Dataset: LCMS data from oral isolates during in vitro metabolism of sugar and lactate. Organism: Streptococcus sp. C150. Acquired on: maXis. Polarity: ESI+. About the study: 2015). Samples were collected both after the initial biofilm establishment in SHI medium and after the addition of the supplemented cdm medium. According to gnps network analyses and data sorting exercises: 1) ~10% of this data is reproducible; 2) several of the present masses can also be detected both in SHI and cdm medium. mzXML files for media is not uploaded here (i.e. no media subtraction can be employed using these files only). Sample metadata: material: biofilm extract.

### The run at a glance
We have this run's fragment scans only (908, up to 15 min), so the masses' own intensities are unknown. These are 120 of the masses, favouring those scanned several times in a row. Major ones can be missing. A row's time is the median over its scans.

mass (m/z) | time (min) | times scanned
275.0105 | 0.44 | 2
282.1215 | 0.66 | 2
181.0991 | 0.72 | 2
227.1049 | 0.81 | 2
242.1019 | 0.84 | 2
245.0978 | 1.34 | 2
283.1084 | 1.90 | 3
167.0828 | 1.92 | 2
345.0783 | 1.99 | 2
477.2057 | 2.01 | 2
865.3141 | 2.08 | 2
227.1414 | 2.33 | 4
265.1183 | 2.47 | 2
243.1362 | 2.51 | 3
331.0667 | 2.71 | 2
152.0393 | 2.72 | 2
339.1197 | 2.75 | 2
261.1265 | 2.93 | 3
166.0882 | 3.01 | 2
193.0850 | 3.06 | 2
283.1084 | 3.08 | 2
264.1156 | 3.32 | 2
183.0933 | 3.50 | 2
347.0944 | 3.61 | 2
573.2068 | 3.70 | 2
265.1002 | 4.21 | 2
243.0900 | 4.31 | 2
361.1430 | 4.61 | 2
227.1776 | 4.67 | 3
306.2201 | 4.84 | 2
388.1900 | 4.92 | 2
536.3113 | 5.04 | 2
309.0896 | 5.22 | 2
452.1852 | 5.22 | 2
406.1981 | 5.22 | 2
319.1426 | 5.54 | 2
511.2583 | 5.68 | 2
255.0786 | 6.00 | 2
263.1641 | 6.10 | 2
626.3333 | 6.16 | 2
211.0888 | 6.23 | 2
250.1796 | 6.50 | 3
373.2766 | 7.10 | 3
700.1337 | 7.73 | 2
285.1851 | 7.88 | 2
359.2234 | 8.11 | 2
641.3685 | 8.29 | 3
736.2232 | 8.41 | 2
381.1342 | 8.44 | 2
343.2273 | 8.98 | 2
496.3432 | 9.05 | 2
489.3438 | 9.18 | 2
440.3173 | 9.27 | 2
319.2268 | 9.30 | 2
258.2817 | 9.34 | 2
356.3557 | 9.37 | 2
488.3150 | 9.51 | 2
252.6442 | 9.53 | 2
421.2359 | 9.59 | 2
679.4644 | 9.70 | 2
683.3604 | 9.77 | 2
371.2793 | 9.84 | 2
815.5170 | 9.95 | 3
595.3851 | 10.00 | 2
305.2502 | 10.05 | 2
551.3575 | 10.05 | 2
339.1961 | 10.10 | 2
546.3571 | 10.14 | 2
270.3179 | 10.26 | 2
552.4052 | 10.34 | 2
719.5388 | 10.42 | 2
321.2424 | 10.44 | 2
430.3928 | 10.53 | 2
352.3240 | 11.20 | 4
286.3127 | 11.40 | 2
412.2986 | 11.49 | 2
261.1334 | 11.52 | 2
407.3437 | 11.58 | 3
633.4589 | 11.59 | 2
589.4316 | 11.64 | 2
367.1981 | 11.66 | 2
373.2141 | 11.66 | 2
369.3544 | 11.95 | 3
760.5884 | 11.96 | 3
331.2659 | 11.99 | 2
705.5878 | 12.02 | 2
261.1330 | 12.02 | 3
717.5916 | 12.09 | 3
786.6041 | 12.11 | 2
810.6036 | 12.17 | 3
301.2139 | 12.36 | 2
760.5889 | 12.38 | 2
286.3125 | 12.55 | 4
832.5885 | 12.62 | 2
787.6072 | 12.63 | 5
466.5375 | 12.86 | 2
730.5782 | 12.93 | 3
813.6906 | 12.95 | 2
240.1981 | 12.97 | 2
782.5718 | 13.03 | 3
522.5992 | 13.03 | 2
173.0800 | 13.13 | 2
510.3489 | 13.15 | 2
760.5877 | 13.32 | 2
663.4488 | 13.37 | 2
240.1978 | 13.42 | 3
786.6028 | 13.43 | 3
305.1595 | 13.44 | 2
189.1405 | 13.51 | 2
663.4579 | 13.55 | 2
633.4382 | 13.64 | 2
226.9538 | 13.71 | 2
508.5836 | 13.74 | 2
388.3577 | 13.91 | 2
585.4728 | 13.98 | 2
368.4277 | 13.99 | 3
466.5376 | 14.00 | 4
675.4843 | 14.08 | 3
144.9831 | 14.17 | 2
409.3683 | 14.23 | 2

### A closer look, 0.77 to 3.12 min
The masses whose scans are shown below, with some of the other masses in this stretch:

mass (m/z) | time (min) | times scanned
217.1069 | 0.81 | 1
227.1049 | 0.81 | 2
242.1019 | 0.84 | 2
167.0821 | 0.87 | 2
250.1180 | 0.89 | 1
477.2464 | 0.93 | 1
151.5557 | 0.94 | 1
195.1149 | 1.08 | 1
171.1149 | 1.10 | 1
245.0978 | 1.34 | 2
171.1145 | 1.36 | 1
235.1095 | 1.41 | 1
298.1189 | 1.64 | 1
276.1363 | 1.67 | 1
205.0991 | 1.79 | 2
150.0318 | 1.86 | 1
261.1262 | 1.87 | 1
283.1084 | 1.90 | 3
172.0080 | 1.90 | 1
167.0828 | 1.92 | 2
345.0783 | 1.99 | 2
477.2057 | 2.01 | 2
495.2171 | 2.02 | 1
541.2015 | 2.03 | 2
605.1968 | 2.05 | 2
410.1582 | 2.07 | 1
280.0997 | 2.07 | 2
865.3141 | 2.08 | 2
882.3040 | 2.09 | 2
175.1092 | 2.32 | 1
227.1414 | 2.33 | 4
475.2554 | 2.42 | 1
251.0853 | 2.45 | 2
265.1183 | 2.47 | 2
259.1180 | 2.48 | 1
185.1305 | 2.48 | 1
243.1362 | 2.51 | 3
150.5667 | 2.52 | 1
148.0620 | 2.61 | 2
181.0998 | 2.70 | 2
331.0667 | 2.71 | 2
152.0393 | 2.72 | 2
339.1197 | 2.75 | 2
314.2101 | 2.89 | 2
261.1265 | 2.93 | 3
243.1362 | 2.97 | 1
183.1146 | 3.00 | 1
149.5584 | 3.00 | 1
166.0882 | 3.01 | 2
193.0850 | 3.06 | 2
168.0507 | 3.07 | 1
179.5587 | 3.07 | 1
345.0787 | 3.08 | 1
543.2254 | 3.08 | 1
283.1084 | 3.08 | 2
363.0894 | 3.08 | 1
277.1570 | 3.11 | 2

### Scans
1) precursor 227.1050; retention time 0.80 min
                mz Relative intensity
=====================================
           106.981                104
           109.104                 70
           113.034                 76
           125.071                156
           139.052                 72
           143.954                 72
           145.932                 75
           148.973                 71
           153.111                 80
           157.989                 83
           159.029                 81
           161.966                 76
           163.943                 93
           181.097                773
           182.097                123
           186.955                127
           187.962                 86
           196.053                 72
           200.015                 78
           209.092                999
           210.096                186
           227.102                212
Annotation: Tentative composition C10H15N2O4+. A better scan would help confirm this. Confidence 0.80.
Peak formulas, by exact mass:
  113.034 C4H5N2O2+
  125.071 C6H9N2O+
  139.052 C6H7N2O2+ (loss of C4H8O2)
  181.097 C9H13N2O2+ (loss of CH2O2)
  209.092 C10H13N2O3+ (loss of H2O)
  227.102 precursor

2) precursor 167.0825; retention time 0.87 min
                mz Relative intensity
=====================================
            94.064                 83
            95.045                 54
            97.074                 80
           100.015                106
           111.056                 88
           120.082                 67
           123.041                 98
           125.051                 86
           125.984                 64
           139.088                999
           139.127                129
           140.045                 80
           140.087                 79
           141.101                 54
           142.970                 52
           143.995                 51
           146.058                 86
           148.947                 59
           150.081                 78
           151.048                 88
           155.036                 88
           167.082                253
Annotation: Tentative composition C8H11N2O2+. Confidence 0.52.
Peak formulas, by exact mass:
  94.064 C6H8N+ (loss of C2H3NO2)
  111.056 C5H7N2O+ (loss of C3H4O)
  139.088 C7H11N2O+ (loss of CO)
  167.082 precursor
Candidates for C8H10N2O2 [M+H]+, with the chance of each:
  12% CN=C1C=C(NC)C(O)=CC1=O
  9% N-(1-ethyl-2-oxo-3-pyridinyl)formamide, CCn1cccc(NC=O)c1=O
  79% not listed

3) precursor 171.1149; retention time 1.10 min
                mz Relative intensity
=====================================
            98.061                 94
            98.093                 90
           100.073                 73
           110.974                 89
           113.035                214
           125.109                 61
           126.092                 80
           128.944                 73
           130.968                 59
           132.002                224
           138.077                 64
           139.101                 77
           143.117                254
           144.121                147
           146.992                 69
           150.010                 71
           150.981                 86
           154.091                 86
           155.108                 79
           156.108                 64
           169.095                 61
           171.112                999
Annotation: Tentative composition C8H15N2O2+.

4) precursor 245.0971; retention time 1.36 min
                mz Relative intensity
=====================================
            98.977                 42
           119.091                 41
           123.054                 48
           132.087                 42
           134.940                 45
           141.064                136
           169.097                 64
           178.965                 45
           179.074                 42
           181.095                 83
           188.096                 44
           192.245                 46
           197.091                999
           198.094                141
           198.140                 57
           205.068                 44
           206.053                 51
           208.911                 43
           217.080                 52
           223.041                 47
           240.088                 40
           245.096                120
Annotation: Likely formula C10H16N2O3S ([M+H]+, ion C10H17N2O3S+). A better scan would help confirm this. Confidence 0.76.
Peak formulas, by exact mass:
  119.091 C6H15S+
  123.054 C6H7N2O+
  141.064 C6H9N2O2+
  169.097 C8H13N2O2+ (loss of C2H4OS)
  179.074 C7H15O3S+ (loss of C3H2N2)
  181.095 C9H13N2O2+ (loss of CH4OS)
  197.091 C9H13N2O3+ (loss of CH4S)
  245.096 precursor
Candidates for C10H16N2O3S [M+H]+, with the chance of each:
  43% CSCCC1NC(=O)C2CC(O)CN2C1=O
  57% not listed

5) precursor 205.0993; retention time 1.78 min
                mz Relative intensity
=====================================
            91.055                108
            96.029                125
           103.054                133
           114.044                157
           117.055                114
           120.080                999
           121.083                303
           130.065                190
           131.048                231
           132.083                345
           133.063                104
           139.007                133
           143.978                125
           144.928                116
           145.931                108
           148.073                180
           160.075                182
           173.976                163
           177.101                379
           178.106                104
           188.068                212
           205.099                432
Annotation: Likely formula C11H12N2O2 ([M+H]+, ion C11H13N2O2+). Confidence 0.85. Class: Carboxylic acids and derivatives.
Peak formulas, by exact mass:
  91.055 C7H7+
  103.054 C8H7+
  120.080 C8H10N+ (loss of C3H3NO2)
  130.065 C9H8N+ (loss of C2H5NO2)
  131.048 C9H7O+ (loss of C2H6N2O)
  133.063 C9H9O+ (loss of C2H4N2O)
  160.075 C10H10NO+ (loss of CH3NO)
  177.101 C10H13N2O+ (loss of CO)
  188.068 C11H10NO2+ (loss of NH3)
  205.099 precursor
Candidates, with the chance of each:
  7% Glycyl-phenylalanine, NCC(=O)NC(Cc1ccccc1)C(=O)O as [M+H-H2O]+
  4% O=C1CNC(=O)C(Cc2ccccc2)N1 as [M+H]+
  89% not listed

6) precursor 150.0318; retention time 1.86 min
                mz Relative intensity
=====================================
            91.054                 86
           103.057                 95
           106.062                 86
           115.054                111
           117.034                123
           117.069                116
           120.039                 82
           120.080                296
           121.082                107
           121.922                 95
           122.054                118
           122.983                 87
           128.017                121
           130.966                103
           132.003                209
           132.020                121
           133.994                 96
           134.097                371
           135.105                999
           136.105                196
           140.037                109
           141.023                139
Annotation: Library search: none. No confident formula. Precursor loses H2O to 132.020.

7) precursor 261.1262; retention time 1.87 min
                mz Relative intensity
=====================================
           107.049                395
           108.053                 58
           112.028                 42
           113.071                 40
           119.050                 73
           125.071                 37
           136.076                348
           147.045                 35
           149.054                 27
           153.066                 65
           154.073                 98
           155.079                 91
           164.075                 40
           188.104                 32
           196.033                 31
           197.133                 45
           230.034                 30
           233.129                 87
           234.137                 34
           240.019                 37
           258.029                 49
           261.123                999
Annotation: [M+H]+ of C14H16N2O3; a weak lead is cyclo(tyrosyl-prolyl), O=C1NC(Cc2ccc(O)cc2)C(=O)N2CCCC12 or something close to it. Confidence 0.61. Class: Carboxylic acids and derivatives.
Peak formulas, by exact mass:
  107.049 C7H7O+
  113.071 C5H9N2O+
  119.050 C8H7O+
  125.071 C6H9N2O+
  136.076 C8H10NO+
  147.045 C9H7O2+
  153.066 C7H9N2O2+
  233.129 C13H17N2O2+ (loss of CO)
  261.123 precursor

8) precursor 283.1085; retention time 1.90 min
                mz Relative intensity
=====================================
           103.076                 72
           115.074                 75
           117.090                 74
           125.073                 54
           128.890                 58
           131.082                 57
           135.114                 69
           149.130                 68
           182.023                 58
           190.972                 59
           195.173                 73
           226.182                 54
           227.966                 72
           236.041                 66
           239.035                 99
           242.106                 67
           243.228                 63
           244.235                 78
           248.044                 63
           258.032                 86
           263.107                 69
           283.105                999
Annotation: Comes out with scan 7, and the two masses fit one molecule, C14H16N2O3, as [M+H]+ there and [M+Na]+ here. The ion is then C14H16N2NaO3+.

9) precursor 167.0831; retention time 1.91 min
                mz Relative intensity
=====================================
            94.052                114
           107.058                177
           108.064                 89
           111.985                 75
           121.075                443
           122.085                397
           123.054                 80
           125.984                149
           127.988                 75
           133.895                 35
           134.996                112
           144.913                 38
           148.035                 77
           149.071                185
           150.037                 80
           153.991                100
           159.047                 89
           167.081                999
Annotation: Likely formula C8H10N2O2 ([M+H]+, ion C8H11N2O2+). Confidence 0.81.
Peak formulas, by exact mass:
  107.058 C6H7N2+ (loss of C2H4O2)
  121.075 C7H9N2+ (loss of CH2O2)
  123.054 C6H7N2O+ (loss of C2H4O)
  149.071 C8H9N2O+ (loss of H2O)
  167.081 precursor
Candidates for C8H10N2O2 [M+H]+, with the chance of each:
  12% 5,7,8,9-tetrahydrooxepino[3,4-b]pyrazin-8-ol, OC1COCc2nccnc2C1
  5% [(7S)-7,8-dihydro-5H-pyrano[3,4-b]pyrazin-7-yl]methanol, OCC1Cc2nccnc2CO1
  4% 2-(2-amino-3-methyl-4-pyridinyl)acetic acid, Cc1c(CC(=O)O)ccnc1N
  79% not listed

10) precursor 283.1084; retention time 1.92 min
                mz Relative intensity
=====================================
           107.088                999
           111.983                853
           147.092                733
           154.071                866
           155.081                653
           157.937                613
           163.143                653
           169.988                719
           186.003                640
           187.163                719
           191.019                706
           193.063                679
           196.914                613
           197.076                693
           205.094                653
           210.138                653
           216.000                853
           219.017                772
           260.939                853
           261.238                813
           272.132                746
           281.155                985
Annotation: Elutes with scan 7, and the two masses fit one molecule, C14H16N2O3, as [M+H]+ there and [M+Na]+ here. That would make the ion C14H16N2NaO3+.

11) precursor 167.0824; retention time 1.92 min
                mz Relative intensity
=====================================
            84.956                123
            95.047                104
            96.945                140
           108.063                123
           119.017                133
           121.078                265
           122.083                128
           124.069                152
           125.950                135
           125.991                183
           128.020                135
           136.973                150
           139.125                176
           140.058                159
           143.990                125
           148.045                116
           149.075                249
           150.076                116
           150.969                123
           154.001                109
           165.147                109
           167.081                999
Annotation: Tentative composition C8H11N2O2+. A better scan would help confirm this.

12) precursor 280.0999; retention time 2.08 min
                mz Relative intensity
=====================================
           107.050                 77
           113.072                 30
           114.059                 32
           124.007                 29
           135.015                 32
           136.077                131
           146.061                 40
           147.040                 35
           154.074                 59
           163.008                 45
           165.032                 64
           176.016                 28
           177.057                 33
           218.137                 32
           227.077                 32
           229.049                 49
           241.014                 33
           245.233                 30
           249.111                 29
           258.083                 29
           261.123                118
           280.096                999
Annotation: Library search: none. No confident formula. Fragments with one fitting formula: 113.072 C5H9N2O+.

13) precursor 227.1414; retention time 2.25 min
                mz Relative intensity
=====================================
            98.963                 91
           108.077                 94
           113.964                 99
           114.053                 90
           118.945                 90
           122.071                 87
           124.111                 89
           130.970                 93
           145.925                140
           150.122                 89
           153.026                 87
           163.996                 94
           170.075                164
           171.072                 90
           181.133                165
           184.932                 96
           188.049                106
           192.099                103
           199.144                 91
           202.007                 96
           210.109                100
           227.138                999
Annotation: Tentative composition C11H19N2O3+. A better scan would help confirm this.

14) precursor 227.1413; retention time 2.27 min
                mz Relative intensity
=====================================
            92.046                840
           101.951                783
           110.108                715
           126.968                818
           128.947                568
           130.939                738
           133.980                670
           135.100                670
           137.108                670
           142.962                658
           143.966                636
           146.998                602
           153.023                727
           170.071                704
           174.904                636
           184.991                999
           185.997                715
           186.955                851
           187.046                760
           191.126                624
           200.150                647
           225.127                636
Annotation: Tentative composition C11H19N2O3+. A better scan would help confirm this. Some main peaks are unassigned, so the spectrum may be mixed.

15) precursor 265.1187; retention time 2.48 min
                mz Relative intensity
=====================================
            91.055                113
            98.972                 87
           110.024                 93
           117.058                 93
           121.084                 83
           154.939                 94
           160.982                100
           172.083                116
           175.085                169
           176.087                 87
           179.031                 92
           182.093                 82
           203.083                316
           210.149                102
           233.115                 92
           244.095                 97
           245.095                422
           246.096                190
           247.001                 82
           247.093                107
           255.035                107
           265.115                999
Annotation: Tentative composition C11H18N2NaO4+. This ion alone may not settle the call.

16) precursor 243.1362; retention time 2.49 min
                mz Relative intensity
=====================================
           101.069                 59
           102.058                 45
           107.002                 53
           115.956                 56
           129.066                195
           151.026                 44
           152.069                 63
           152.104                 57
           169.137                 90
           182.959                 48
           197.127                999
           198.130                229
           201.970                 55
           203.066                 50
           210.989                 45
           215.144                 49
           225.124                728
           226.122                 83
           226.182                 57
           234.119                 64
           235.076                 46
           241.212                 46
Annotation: Ion formula C11H19N2O4+; adduct and structure open. Confidence 0.92.
Peak formulas, by exact mass:
  101.069 C4H9N2O+
  129.066 C5H9N2O2+
  152.069 C8H10NO2+ (loss of C3H9NO2)
  197.127 C10H17N2O2+ (loss of CH2O2)
  225.124 C11H17N2O3+ (loss of H2O)

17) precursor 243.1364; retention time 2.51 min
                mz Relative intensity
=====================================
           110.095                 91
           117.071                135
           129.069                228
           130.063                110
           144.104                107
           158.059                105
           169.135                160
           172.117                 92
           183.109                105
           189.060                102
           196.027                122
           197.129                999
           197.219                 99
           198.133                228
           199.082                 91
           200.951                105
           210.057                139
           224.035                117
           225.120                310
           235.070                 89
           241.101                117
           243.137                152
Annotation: Ion formula C11H19N2O4+; adduct and structure open. A better scan would help confirm this.

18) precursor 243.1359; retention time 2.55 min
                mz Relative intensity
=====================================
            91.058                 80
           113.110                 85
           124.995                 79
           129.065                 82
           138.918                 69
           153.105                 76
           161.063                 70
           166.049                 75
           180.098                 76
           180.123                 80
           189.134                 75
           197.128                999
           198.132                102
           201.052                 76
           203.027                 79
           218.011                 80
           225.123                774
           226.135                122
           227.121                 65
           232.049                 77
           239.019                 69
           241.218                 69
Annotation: Likely formula C11H18N2O4 ([M+H]+, ion C11H19N2O4+). Confidence 0.75.
Peak formulas, by exact mass:
  129.065 C5H9N2O2+
  166.049 C8H8NO3+
  197.128 C10H17N2O2+ (loss of CH2O2)
  225.123 C11H17N2O3+ (loss of H2O)

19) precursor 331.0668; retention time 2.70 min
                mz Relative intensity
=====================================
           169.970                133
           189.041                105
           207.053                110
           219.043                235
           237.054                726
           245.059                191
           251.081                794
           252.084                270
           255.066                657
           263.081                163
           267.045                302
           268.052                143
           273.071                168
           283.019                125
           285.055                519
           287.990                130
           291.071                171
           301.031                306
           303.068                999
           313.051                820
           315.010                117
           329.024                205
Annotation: Tentative composition C17H13ClFN2O2+. A better scan would help confirm this. Confidence 0.70.
Peak formulas, by exact mass:
  207.053 C13H7N2O+
  251.081 C15H11N2O2+ (loss of C2H2ClF)
  263.081 C16H11N2O2+ (loss of CH2ClF)
  303.068 C16H13ClFN2O+ (loss of CO)
  313.051 C17H11ClFN2O+ (loss of H2O)

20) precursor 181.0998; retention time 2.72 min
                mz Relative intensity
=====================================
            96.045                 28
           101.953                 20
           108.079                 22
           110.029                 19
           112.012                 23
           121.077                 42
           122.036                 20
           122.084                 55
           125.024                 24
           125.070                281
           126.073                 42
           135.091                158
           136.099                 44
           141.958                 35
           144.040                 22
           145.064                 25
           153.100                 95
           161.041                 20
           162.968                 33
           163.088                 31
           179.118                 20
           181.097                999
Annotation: Tentative composition C9H13N2O2+. A better scan would help confirm this. Confidence 0.85.
Peak formulas, by exact mass:
  96.045 C5H6NO+ (loss of C4H7NO)
  108.079 C7H10N+ (loss of C2H3NO2)
  121.077 C7H9N2+ (loss of C2H4O2)
  125.070 C6H9N2O+ (loss of C3H4O)
  135.091 C8H11N2+ (loss of CH2O2)
  153.100 C8H13N2O+ (loss of CO)
  163.088 C9H11N2O+ (loss of H2O)
  181.097 precursor

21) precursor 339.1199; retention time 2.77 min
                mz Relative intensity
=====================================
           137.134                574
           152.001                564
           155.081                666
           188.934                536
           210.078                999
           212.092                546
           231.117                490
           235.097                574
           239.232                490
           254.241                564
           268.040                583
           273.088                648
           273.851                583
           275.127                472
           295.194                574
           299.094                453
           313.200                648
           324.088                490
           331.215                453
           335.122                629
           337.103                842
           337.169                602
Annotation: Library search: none. Candidate ion formulas, none certain: C19H19N2O2S+ 0.14. Precursor loses C5H7NO3 to 210.078. Fragments with one fitting formula: 137.134 C10H17+.

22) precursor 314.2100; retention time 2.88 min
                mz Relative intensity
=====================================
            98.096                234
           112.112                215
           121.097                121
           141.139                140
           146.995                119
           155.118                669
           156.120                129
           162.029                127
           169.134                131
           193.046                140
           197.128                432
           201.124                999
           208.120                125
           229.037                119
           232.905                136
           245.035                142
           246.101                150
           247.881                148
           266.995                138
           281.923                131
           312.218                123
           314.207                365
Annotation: Tentative composition C15H28N3O4+. Confidence 0.58.
Peak formulas, by exact mass:
  98.096 C6H12N+
  112.112 C7H14N+
  121.097 C4H13N2O2+
  141.139 C8H17N2+
  155.118 C8H15N2O+
  169.134 C9H17N2O+
  197.128 C10H17N2O2+
  201.124 C9H17N2O3+
  314.207 precursor
Candidates for C15H27N3O4 [M+H]+, with the chance of each:
  15% CC(C)CC(N)C(=O)N1CCC(C(=O)NC(C)C(=O)O)CC1
  85% not listed

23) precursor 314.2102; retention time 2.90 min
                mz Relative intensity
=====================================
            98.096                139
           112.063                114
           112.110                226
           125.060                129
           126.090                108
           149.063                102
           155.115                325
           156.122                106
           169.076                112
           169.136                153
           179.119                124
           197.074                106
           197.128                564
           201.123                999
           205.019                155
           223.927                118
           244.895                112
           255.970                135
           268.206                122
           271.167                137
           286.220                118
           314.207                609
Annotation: Tentative composition C15H28N3O4+. A better scan would help confirm this. Confidence 0.86.
Peak formulas, by exact mass:
  98.096 C6H12N+
  125.060 C7H9O2+
  126.090 C7H12NO+
  169.076 C11H9N2+
  179.119 C10H15N2O+
  197.128 C10H17N2O2+
  201.123 C9H17N2O3+
  271.167 C13H23N2O4+ (loss of C2H5N)
  314.207 precursor
Candidates for C15H27N3O4 [M+H]+, with the chance of each:
  15% CC(C)CC(N)C(=O)N1CCC(C(=O)NC(C)C(=O)O)CC1
  85% not listed

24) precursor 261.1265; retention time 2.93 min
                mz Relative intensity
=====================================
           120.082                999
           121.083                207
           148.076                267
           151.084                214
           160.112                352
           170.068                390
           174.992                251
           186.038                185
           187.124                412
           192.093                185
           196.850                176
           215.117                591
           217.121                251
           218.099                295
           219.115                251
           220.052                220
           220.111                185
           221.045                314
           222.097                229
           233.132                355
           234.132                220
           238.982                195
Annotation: Tentative composition C14H17N2O3+. A better scan would help confirm this.

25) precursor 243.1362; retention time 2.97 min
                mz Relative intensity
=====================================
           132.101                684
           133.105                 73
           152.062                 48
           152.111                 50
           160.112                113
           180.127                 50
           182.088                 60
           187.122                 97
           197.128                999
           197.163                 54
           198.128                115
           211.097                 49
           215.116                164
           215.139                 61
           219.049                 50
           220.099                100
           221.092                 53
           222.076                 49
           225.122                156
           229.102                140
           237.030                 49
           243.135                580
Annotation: Likely formula C11H18N2O4 ([M+H]+, ion C11H19N2O4+). Confidence 0.92. Class: Carboxylic acids and derivatives.
Peak formulas, by exact mass:
  132.101 C6H14NO2+
  197.128 C10H17N2O2+ (loss of CH2O2)
  215.139 C10H19N2O3+ (loss of CO)
  225.122 C11H17N2O3+ (loss of H2O)
  243.135 precursor
Candidates for C11H18N2O4 [M+H]+, with the chance of each:
  37% Pyroglutamylleucine, CC(C)CC(NC(=O)C1CCC(=O)N1)C(=O)O
  14% PyroglutamylIsoleucine, CCC(C)C(NC(=O)C1CCC(=O)N1)C(=O)O
  4% 2-[(5-oxopyrrolidine-2-carbonyl)amino]hexanoic acid, CCCCC(NC(=O)C1CCC(=O)N1)C(=O)O
  45% not listed

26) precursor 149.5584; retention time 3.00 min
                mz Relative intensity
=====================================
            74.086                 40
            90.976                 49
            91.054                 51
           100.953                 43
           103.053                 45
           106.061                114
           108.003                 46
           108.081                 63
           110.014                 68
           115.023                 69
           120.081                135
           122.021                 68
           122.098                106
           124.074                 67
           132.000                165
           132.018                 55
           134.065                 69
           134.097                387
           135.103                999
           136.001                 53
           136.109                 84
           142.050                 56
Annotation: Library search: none. No confident formula.

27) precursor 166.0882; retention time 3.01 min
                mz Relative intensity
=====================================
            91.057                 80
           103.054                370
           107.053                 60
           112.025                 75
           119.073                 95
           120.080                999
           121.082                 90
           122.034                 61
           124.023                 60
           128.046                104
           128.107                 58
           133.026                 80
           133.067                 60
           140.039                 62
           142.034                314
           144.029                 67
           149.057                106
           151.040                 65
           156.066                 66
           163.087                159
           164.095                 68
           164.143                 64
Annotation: Likely formula C9H11NO2 ([M+H]+, ion C9H12NO2+). Confidence 0.94.
Peak formulas, by exact mass:
  103.054 C8H7+ (loss of CH5NO2)
  120.080 C8H10N+ (loss of CH2O2)
  149.057 C9H9O2+ (loss of NH3)

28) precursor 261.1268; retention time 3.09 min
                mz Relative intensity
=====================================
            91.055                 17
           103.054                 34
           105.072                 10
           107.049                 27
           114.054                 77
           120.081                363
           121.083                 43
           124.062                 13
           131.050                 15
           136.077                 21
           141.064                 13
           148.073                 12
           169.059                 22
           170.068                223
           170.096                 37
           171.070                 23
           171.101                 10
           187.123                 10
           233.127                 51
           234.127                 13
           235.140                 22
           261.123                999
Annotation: Likely formula C14H16N2O3 ([M+H]+, ion C14H17N2O3+). A better scan would help confirm this. Confidence 0.82.
Peak formulas, by exact mass:
  91.055 C7H7+
  103.054 C8H7+
  107.049 C7H7O+
  114.054 C5H8NO2+
  120.081 C8H10N+
  131.050 C9H7O+
  136.077 C8H10NO+
  169.059 C7H9N2O3+ (loss of C7H8)
  170.096 C12H12N+ (loss of C2H5NO3)
  233.127 C13H17N2O2+ (loss of CO)
  261.123 precursor
Candidates for C14H16N2O3 [M+H]+, with the chance of each:
  17% cyclo(Phe-4-Hyp), O=C1C(Cc2ccccc2)N=C(O)C2CC(O)CN12
  3% cyclo(-L-Phe-D-6-Hyp), O=C1C(Cc2ccccc2)N=C(O)C2(O)CCCN12
  80% not listed

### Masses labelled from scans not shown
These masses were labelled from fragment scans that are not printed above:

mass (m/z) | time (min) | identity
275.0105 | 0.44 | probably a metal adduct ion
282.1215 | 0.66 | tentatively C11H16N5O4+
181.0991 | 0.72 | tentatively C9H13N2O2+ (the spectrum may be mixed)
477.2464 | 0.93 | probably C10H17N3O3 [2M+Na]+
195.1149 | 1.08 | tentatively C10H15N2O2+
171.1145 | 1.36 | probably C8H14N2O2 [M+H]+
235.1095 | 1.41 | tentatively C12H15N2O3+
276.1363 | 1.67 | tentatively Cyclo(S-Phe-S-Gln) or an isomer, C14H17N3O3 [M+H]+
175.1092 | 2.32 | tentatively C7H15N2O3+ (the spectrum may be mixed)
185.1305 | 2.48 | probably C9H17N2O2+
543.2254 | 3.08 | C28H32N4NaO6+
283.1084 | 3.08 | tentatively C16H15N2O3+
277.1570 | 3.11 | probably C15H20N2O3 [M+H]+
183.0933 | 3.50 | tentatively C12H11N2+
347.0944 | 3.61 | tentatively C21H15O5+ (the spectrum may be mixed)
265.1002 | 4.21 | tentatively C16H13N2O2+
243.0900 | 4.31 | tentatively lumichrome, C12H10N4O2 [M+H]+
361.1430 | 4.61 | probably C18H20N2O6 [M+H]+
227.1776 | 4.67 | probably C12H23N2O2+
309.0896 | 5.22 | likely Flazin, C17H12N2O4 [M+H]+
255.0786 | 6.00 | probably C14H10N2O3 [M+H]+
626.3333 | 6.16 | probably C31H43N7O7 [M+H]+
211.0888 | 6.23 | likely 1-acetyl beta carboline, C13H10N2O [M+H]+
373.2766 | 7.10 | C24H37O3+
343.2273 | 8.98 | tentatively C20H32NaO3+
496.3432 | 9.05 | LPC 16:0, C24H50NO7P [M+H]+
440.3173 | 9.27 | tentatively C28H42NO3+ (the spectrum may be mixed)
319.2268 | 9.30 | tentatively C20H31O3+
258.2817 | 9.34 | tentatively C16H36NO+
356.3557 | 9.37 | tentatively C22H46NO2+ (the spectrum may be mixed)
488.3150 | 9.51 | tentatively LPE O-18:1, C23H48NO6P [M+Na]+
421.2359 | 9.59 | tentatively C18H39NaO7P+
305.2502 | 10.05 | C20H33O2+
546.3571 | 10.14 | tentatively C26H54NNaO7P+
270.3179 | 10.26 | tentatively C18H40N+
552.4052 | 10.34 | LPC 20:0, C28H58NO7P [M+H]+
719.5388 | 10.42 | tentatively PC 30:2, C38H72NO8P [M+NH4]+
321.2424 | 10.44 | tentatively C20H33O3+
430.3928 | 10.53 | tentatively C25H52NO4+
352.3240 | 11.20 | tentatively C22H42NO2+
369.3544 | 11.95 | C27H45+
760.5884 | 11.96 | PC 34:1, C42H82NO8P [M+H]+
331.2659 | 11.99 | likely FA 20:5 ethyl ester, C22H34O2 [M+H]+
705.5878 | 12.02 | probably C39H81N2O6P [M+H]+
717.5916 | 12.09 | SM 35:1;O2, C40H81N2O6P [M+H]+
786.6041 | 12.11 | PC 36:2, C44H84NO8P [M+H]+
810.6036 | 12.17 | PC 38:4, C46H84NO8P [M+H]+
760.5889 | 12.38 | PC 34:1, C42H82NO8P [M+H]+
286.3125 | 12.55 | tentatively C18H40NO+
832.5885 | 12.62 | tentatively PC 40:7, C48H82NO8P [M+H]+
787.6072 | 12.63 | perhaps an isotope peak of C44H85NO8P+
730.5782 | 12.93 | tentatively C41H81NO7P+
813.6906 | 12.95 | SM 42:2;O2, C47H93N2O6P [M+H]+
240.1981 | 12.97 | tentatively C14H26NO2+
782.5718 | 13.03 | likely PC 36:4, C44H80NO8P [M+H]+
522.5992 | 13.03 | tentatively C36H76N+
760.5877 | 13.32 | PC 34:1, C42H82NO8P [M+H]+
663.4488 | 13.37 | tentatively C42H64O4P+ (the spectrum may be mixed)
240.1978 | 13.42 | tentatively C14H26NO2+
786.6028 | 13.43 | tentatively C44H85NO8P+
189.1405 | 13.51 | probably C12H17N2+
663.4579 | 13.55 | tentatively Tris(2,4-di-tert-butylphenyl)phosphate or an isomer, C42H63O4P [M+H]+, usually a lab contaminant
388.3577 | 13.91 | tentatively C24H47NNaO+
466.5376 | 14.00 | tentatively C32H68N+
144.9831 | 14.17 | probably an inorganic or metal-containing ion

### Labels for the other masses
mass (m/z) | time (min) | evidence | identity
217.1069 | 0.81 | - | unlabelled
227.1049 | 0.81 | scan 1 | tentatively C10H15N2O4+
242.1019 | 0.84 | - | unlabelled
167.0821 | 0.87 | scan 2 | tentatively C8H11N2O2+
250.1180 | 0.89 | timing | probably [M+Na]+ of the molecule that gives 477.2464 (C10H17N3O3)
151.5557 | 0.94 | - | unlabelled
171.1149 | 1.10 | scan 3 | tentatively C8H15N2O2+
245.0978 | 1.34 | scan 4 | probably C10H16N2O3S [M+H]+
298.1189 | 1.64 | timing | probably [M+Na]+ of the molecule that gives 276.1363 (tentatively Cyclo(S-Phe-S-Gln) or an isomer)
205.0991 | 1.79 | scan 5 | probably C11H12N2O2 [M+H]+
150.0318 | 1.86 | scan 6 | unlabelled
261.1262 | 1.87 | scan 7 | tentatively cyclo(tyrosyl-prolyl) or an isomer, C14H16N2O3 [M+H]+
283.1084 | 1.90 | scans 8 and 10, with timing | probably [M+Na]+ of the molecule that gives 261.1262 (tentatively cyclo(tyrosyl-prolyl) or an isomer)
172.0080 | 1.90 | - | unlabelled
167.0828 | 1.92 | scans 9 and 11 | probably C8H10N2O2 [M+H]+
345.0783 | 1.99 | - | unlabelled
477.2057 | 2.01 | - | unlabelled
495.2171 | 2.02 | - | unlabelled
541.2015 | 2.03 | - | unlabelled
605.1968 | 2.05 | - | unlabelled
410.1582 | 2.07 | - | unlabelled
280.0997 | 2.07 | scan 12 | unlabelled
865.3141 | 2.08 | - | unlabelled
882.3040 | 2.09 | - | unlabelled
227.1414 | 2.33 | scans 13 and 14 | tentatively C11H19N2O3+
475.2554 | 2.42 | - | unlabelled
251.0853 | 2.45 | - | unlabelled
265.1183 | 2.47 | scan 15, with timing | probably [M+Na]+ of the molecule that gives 243.1362 (C11H18N2O4)
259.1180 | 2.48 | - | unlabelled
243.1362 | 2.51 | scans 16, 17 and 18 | probably C11H18N2O4 [M+H]+
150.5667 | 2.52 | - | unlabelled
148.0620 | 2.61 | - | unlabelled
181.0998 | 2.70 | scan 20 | tentatively C9H13N2O2+
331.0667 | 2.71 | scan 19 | tentatively C17H13ClFN2O2+
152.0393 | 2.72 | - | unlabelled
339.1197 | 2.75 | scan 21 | unlabelled
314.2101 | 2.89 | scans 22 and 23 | tentatively C15H28N3O4+
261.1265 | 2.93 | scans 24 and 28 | probably C14H16N2O3 [M+H]+
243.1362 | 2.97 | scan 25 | probably C11H18N2O4 [M+H]+
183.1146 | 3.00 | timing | probably [M+NH4]+ of the molecule that gives 166.0882 (C9H11NO2)
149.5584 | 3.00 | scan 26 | unlabelled
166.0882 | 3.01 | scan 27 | probably C9H11NO2 [M+H]+
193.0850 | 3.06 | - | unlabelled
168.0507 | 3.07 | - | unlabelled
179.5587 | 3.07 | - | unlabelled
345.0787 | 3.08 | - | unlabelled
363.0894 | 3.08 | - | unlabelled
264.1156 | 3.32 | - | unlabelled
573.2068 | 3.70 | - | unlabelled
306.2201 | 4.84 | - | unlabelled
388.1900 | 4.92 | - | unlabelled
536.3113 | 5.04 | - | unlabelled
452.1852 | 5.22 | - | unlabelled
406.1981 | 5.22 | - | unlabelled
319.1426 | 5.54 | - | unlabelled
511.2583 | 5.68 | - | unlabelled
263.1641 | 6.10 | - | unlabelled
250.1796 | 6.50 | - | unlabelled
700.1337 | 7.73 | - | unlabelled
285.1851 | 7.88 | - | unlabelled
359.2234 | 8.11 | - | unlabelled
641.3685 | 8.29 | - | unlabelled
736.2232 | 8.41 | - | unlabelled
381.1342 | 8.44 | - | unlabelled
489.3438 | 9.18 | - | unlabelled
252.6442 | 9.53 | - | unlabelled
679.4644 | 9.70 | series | likely a PEG-type polymer or detergent, in a series 44.026 Da apart in neutral mass
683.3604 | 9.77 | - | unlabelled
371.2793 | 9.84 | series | likely a PEG-type polymer or detergent, in a series 44.026 Da apart in neutral mass
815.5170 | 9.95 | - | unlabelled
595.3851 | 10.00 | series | likely a PEG-type polymer or detergent, in a series 44.026 Da apart in neutral mass
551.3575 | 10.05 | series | likely a PEG-type polymer or detergent, in a series 44.026 Da apart in neutral mass
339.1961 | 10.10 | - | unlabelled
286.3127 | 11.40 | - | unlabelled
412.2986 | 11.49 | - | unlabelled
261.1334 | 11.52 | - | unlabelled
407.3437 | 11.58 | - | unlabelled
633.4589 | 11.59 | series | likely a PEG-type polymer or detergent, in a series 44.026 Da apart in neutral mass
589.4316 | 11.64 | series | likely a PEG-type polymer or detergent, in a series 44.026 Da apart in neutral mass
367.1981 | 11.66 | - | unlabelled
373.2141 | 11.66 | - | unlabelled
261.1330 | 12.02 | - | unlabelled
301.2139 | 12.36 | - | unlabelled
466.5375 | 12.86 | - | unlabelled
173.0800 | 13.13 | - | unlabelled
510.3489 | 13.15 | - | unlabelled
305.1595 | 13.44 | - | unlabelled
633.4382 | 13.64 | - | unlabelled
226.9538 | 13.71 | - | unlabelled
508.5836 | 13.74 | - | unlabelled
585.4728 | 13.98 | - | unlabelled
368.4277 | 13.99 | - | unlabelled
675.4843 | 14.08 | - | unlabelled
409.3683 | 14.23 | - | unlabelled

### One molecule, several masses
- At 0.93 min, 2 masses probably come from one molecule, C10H17N3O3: 477.2464 [2M+Na]+ and 250.1180 [M+Na]+.
- At 1.67 min, 2 masses probably come from one molecule, tentatively Cyclo(S-Phe-S-Gln) or an isomer (C14H17N3O3): 276.1363 [M+H]+ and 298.1189 [M+Na]+.
- At 1.87 min, 2 masses probably come from one molecule, tentatively cyclo(tyrosyl-prolyl) or an isomer (C14H16N2O3): 261.1262 [M+H]+ and 283.1084 [M+Na]+.
- At 2.51 min, 2 masses probably come from one molecule, C11H18N2O4: 243.1362 [M+H]+ and 265.1183 [M+Na]+.
- At 3.01 min, 2 masses probably come from one molecule, C9H11NO2: 166.0882 [M+H]+ and 183.1146 [M+NH4]+.